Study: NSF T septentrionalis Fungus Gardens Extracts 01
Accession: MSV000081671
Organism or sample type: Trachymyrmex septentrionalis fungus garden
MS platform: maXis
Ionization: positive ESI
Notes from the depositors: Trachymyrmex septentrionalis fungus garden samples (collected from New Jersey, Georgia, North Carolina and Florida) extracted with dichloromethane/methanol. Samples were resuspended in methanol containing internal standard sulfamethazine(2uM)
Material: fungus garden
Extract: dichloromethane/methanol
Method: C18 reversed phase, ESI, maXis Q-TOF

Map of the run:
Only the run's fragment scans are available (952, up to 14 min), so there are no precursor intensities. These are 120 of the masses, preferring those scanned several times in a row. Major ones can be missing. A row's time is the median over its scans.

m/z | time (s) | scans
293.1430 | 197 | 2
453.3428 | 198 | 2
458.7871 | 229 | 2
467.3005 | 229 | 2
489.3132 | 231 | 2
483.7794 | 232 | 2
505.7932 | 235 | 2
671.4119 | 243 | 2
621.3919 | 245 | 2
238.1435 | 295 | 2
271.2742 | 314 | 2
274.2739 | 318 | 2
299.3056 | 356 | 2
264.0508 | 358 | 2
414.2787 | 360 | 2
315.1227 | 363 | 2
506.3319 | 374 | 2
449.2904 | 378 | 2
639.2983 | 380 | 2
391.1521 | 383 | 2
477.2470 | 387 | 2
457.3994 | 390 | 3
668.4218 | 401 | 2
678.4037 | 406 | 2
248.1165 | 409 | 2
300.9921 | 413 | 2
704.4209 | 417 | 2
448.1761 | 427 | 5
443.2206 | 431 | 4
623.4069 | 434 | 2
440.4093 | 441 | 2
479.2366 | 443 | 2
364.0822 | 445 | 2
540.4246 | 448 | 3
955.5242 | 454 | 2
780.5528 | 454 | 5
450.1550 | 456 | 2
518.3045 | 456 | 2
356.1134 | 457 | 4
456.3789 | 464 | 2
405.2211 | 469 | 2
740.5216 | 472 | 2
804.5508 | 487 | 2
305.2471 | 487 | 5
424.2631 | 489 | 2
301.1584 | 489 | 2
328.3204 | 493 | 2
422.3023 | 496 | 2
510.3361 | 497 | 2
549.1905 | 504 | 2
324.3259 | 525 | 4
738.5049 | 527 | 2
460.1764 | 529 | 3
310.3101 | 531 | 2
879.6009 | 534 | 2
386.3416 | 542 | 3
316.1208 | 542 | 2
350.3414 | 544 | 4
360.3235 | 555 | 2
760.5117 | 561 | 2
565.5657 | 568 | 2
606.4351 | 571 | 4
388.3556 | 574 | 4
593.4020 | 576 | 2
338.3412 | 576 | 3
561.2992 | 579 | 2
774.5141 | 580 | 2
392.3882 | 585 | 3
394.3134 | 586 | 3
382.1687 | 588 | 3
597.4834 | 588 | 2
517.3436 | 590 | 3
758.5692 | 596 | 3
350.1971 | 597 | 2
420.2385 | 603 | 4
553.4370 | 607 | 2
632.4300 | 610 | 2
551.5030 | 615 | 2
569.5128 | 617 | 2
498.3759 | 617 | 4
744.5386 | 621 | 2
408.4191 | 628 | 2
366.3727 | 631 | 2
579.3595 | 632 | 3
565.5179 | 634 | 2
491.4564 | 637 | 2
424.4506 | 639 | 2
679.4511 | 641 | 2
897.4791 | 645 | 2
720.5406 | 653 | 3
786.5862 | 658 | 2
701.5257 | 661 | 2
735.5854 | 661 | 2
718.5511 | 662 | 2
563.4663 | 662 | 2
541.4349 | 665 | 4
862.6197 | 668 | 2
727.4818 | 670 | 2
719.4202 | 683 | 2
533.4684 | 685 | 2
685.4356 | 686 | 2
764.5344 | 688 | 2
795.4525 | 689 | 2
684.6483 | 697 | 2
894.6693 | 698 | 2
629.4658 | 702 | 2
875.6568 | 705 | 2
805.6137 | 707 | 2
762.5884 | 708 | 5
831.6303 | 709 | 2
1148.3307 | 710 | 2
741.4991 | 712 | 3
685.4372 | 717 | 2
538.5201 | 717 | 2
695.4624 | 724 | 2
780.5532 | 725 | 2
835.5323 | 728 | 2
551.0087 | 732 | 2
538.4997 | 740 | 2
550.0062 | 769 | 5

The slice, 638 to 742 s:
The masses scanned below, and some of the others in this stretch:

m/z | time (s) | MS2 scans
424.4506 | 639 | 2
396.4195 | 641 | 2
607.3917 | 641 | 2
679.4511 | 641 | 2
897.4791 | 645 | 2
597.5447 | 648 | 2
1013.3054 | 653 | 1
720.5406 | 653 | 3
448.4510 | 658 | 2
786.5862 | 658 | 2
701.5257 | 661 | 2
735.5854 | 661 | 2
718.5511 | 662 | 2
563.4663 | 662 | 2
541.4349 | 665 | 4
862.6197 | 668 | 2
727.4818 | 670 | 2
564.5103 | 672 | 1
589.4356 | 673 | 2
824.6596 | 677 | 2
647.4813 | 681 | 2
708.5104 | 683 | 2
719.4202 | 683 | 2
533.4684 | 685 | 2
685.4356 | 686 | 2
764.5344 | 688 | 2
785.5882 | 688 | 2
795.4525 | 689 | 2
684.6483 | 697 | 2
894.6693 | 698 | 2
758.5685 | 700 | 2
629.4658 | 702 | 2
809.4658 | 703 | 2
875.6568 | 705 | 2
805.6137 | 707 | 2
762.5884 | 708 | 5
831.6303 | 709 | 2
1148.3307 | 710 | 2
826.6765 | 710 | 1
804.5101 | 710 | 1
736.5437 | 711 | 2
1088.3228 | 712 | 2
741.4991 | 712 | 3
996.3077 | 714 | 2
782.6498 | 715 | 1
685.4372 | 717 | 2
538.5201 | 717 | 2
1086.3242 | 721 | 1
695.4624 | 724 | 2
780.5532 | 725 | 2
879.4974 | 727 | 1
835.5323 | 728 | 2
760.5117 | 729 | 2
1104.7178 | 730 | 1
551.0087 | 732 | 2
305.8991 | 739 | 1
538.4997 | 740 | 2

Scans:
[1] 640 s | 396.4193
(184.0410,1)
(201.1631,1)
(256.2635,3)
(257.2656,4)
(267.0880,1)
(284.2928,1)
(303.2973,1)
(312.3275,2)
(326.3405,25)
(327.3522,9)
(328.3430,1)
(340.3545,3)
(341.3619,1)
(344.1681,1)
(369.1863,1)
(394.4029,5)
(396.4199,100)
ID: Ion formula probably C26H54NO+. This scan alone may not settle the call. Confidence 0.86.
Fragment ions: 396.4199 precursor; 326.3405 C21H44NO+ (C5H10 lost); 256.2635 C16H34NO+
Ranked candidates for C26H53NO [M+H]+: N-(2-methylpropyl)docosanamide, CCCCCCCCCCCCCCCCCCCCCC(=O)NCC(C)C: 21%; N-butyldocosanamide, CCCCCCCCCCCCCCCCCCCCCC(=O)NCCCC: 12%; N-tert-butyldocosanamide, CCCCCCCCCCCCCCCCCCCCCC(=O)NC(C)(C)C: 4%; something else: 63%

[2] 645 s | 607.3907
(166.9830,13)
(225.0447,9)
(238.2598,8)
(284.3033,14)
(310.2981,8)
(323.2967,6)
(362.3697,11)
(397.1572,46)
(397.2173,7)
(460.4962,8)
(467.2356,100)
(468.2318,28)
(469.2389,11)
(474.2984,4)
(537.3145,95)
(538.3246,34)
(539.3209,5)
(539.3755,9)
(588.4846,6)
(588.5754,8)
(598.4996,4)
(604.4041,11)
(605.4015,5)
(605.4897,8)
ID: Ion formula probably C38H56O4P+. Confidence 0.67.
Fragment ions: 537.3145 C33H46O4P+ (C5H10 lost); 467.2356 C28H36O4P+; 397.1572 C23H26O4P+
Ranked candidates for C38H55O4P [M+H]+: CCC(C)(C)c1ccc(OP(Oc2ccc(C(C)(C)CC)cc2O)Oc2ccc(C(C)(C)CC)cc2C(C)(C)CC)cc1 (in silico): 8%; CCC(C)(C)c1ccc(OP(Oc2ccc(C(C)(C)CC)cc2)Oc2c(O)cc(C(C)(C)CC)cc2C(C)(C)CC)cc1 (in silico): 3%; something else: 89%

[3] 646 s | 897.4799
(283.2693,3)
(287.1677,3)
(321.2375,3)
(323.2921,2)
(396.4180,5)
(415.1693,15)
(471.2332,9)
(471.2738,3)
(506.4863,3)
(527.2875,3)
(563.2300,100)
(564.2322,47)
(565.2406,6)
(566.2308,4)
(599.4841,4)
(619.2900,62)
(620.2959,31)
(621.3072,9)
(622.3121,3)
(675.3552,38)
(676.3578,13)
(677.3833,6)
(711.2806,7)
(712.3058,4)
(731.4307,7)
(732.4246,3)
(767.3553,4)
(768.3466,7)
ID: Ion formula probably C53H69O12+. Confidence 0.57.
Fragment ions: 731.4307 C48H59O6+; 711.2806 C41H43O11+; 677.3833 C44H53O6+; 675.3552 C40H51O9+; 621.3072 C36H45O9+; 620.2959 C36H44O9+•; 619.2900 C36H43O9+; 565.2406 C32H37O9+; 471.2332 C34H31O2+; 415.1693 C30H23O2+
Ranked candidates for C53H68O12 [M+H]+: CC(C)(C)c1cc(CCC(=O)OCC(COC(=O)CCc2ccc(O)cc2)(COC(=O)CCc2ccc(O)cc2)COC(=O)CCc2cc(C(C)(C)C)c(O)c(C(C)(C)C)c2)ccc1O (in silico): 14%; something else: 86%

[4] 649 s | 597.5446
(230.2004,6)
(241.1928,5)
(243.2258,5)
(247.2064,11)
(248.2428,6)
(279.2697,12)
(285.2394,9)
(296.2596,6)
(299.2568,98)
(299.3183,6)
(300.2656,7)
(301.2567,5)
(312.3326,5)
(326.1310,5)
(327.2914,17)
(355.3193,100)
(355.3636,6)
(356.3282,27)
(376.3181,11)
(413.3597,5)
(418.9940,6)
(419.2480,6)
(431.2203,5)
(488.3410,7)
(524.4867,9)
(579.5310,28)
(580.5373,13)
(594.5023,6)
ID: C37H73O5+; most likely C37H72O5 as [M+H]+. No structure assigned. Confidence 0.74.
Fragment ions: 355.3193 C22H43O3+; 299.2568 C18H35O3+; 247.2064 C17H27O+

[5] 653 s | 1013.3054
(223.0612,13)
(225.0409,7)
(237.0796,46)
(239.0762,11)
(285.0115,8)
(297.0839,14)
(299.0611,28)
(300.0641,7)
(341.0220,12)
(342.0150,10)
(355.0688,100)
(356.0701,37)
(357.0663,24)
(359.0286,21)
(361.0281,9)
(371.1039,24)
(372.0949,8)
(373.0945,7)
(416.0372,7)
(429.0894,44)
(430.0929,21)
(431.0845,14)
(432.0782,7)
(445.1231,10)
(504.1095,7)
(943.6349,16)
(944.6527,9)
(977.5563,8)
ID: Likely siloxane background ion. Confidence 0.95.

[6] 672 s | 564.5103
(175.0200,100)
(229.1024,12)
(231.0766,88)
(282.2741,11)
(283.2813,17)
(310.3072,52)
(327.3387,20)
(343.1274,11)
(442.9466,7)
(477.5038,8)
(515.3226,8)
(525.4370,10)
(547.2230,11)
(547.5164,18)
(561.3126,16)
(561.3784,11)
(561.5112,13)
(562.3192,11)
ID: Ion formula probably C32H71NO4P+. Much of the strong signal is not assigned to this ion.

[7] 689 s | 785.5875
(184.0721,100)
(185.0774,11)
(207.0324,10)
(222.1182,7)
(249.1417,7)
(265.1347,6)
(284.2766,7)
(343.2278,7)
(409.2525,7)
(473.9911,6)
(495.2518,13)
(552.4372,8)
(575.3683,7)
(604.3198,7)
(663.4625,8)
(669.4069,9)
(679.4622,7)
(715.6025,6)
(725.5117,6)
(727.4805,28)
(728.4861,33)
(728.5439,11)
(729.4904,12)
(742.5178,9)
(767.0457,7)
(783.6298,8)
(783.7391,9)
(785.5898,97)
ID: Ion formula probably C44H83NO8P+. The selected precursor is its M+1 isotope peak.

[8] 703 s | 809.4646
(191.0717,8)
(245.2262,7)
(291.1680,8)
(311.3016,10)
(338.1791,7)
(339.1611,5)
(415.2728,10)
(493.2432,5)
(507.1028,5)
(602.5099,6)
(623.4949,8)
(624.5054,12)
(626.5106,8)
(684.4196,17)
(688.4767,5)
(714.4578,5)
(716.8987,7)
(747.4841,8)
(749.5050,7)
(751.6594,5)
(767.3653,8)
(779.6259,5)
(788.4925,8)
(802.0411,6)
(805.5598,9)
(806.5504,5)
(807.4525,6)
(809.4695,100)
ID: Ion formula probably C41H70NaO14+. This scan alone may not settle the call.

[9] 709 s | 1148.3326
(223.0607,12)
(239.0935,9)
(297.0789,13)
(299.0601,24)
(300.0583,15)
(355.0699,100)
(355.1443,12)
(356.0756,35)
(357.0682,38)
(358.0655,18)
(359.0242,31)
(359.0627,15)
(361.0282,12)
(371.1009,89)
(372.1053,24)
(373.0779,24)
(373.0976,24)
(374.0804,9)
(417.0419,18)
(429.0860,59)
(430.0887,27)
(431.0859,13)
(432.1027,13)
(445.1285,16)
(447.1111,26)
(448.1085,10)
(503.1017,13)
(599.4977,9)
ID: Likely siloxane background ion. Confidence 0.95.

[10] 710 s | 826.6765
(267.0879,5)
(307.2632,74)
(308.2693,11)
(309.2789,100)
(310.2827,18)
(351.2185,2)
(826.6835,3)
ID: Ion formula probably C48H92NO9+. This ion alone may not settle the call. Confidence 0.59.
Fragment ions: 826.6835 precursor; 309.2789 C20H37O2+; 307.2632 C20H35O2+

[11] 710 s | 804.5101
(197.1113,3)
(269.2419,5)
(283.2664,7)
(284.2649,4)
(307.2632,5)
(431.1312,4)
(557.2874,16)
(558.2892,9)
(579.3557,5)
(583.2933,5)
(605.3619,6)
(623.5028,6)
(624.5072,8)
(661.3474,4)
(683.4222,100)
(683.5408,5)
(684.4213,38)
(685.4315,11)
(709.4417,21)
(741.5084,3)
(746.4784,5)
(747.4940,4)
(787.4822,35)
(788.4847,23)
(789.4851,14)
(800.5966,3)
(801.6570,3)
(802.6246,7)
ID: Ion formula probably C41H74NO14+. This ion alone may not settle the call. Confidence 0.64.
Fragment ions: 789.4851 C40H71NO14+•; 787.4822 C41H71O14+ (NH3 lost); 709.4417 C38H63NO11+•; 685.4315 C40H61O9+; 684.4213 C40H60O9+•; 683.4222 C33H63O14+; 583.2933 C26H47O14+; 558.2892 C27H44NO11+; 307.2632 C20H35O2+

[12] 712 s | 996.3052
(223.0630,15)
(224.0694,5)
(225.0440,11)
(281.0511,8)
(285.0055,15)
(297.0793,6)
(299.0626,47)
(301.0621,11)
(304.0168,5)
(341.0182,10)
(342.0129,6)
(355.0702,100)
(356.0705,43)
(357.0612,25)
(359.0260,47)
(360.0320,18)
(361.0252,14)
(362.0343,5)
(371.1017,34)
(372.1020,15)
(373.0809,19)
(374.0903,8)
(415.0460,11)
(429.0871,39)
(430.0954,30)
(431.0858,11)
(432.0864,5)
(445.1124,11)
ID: Likely siloxane background ion. Confidence 0.95.

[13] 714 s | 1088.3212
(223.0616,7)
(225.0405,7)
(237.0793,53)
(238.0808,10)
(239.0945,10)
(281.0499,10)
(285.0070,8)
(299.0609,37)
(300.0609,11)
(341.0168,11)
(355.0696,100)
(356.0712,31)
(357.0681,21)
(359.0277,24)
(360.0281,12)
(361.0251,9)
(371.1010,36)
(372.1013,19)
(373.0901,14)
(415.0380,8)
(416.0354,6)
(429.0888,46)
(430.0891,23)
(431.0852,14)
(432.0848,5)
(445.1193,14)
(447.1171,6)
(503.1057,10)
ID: Likely siloxane background ion. Confidence 0.95.

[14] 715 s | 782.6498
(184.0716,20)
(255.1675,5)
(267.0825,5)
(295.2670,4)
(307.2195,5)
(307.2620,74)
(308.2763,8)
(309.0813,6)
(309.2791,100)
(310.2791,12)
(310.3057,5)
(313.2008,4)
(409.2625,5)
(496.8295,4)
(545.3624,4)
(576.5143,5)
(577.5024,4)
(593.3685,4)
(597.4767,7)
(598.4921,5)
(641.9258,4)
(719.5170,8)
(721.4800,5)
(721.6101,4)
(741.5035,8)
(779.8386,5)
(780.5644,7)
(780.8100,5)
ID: Ion formula probably C46H88NO8+. Confidence 0.57.
Fragment ions: 577.5024 C33H69O7+; 309.2791 C20H37O2+; 307.2620 C20H35O2+

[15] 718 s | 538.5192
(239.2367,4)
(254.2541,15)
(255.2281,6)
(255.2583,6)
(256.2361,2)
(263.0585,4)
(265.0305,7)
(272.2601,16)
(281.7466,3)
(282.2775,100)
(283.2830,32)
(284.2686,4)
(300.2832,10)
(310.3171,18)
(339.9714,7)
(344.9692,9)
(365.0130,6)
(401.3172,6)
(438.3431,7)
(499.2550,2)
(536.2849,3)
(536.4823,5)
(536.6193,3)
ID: The ion is C34H68NO3+.

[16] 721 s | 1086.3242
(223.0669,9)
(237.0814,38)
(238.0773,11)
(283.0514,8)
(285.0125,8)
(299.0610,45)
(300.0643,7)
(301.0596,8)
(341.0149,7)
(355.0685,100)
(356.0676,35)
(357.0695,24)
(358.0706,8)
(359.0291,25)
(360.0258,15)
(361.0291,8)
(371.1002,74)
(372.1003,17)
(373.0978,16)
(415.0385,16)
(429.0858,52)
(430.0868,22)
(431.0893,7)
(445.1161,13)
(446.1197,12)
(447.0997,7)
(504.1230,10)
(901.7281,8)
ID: Likely siloxane background ion. Confidence 0.95.

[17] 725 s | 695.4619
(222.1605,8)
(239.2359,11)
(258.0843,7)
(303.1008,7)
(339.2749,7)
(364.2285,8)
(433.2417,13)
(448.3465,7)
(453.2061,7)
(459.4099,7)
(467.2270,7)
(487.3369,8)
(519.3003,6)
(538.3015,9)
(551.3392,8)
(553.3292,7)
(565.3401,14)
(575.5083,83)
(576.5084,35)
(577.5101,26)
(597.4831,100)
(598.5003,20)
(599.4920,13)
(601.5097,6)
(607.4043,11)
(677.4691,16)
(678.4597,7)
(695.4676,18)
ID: Probably PA 34:2, C37H69O8P, as [M+Na]+.

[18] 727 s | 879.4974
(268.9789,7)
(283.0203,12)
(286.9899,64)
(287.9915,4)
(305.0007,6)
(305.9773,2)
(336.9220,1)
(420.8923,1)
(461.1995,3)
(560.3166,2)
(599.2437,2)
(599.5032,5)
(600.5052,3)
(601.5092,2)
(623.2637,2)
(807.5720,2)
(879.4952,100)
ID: Probably PI 36:5, C45H77O13P, as [M+Na]+. This scan alone may not settle the call. Confidence 0.70.

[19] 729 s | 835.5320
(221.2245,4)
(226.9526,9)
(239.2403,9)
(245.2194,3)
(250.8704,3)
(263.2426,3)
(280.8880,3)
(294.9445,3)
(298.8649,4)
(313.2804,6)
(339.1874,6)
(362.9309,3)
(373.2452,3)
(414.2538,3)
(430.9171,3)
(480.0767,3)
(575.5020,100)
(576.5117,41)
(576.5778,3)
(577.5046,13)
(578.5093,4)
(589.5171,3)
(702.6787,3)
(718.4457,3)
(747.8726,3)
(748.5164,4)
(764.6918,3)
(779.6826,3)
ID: C43H80O13P+; most likely C43H79O13P as [M+H]+. No structure assigned. Confidence 0.88.
Fragment ions: 576.5117 C37H68O4+•; 575.5020 C37H67O4+

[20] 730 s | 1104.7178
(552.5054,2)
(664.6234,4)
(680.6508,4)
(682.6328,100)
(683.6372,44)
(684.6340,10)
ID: Tentatively MIPC-D (C24), CCCCCCCCCCCCCCCCCCCCCC(O)C(O)C(=O)NC(COP(=O)(O)OC1C(O)C(O)C(O)C(O)C1OC1OC(CO)C(O)C(O)C1O)C(O)C(O)CCCCCCCCCCCCCC or a related isomer (C54H106NO19P, [M+H]+). Confidence 0.52.
Fragment ions: 682.6328 C42H84NO5+; 664.6234 C42H82NO4+
Ranked candidates for C54H106NO19P [M+H]+: MIPC-D (C24), CCCCCCCCCCCCCCCCCCCCCC(O)C(O)C(=O)NC(COP(=O)(O)OC1C(O)C(O)C(O)C(O)C1OC1OC(CO)C(O)C(O)C1O)C(O)C(O)CCCCCCCCCCCCCC: 10%; something else: 90%

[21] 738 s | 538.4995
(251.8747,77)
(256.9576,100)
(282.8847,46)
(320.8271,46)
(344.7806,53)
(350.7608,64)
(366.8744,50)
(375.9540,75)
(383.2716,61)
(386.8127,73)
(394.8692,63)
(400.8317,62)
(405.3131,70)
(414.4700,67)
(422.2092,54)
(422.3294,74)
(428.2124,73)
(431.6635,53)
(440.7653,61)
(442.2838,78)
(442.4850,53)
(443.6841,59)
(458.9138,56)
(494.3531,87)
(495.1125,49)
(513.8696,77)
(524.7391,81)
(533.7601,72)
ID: Likely inorganic or metal-containing ion. Confidence 0.65.

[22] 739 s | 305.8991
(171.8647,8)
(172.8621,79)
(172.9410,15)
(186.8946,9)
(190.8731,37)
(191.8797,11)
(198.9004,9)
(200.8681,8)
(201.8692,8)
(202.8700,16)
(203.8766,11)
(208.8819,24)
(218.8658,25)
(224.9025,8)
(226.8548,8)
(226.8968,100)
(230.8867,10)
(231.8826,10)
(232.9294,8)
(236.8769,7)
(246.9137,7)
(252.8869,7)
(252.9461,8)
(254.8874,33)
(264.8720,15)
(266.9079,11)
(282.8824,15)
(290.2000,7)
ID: Likely inorganic or metal-containing ion. Confidence 0.80.

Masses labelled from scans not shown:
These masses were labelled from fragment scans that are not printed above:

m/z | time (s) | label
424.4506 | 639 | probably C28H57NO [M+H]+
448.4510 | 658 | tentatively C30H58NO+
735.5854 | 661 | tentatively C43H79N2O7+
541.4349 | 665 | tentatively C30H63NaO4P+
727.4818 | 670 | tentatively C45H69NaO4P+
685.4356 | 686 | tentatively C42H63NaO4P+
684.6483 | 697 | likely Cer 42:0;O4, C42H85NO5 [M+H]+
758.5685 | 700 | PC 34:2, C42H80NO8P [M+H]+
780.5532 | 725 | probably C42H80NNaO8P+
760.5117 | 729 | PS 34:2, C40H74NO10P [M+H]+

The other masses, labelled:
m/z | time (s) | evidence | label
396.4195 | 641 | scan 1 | tentatively C26H54NO+
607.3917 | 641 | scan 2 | tentatively C38H56O4P+
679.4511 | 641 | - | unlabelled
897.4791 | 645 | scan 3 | tentatively C53H69O12+
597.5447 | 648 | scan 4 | probably C37H72O5 [M+H]+
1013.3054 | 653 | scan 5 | probably a siloxane background ion
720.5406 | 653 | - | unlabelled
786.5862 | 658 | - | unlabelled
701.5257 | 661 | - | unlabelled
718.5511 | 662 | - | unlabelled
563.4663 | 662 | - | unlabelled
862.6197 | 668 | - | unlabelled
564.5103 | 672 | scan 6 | tentatively C32H71NO4P+ (the spectrum may be mixed)
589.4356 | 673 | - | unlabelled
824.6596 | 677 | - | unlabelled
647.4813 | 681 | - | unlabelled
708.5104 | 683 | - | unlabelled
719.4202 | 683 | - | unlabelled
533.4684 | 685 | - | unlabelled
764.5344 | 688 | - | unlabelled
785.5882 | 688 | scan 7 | perhaps an isotope peak of C44H83NO8P+
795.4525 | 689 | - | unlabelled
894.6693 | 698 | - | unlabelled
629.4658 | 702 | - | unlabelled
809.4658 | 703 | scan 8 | tentatively C41H70NaO14+
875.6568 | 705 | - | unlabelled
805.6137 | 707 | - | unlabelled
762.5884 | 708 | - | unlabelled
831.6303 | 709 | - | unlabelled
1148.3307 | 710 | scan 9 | probably a siloxane background ion
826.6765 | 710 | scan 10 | tentatively C48H92NO9+
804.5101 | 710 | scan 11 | tentatively C41H74NO14+
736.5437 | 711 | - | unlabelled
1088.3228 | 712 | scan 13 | probably a siloxane background ion
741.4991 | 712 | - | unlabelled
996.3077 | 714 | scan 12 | probably a siloxane background ion
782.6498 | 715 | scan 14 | tentatively C46H88NO8+
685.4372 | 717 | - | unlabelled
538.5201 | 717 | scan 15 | probably C34H68NO3+
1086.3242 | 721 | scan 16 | probably a siloxane background ion
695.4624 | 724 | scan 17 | likely PA 34:2, C37H69O8P [M+Na]+
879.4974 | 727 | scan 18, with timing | likely PI 36:5, C45H77O13P [M+Na]+, though it may just be [M+2Na-H]+ of the molecule that gives 835.5323 (C43H79O13P)
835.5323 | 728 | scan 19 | probably C43H79O13P [M+H]+
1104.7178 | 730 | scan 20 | tentatively MIPC-D (C24) or an isomer, C54H106NO19P [M+H]+
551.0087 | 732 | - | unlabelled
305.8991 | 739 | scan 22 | probably an inorganic or metal-containing ion
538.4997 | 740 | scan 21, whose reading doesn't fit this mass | unlabelled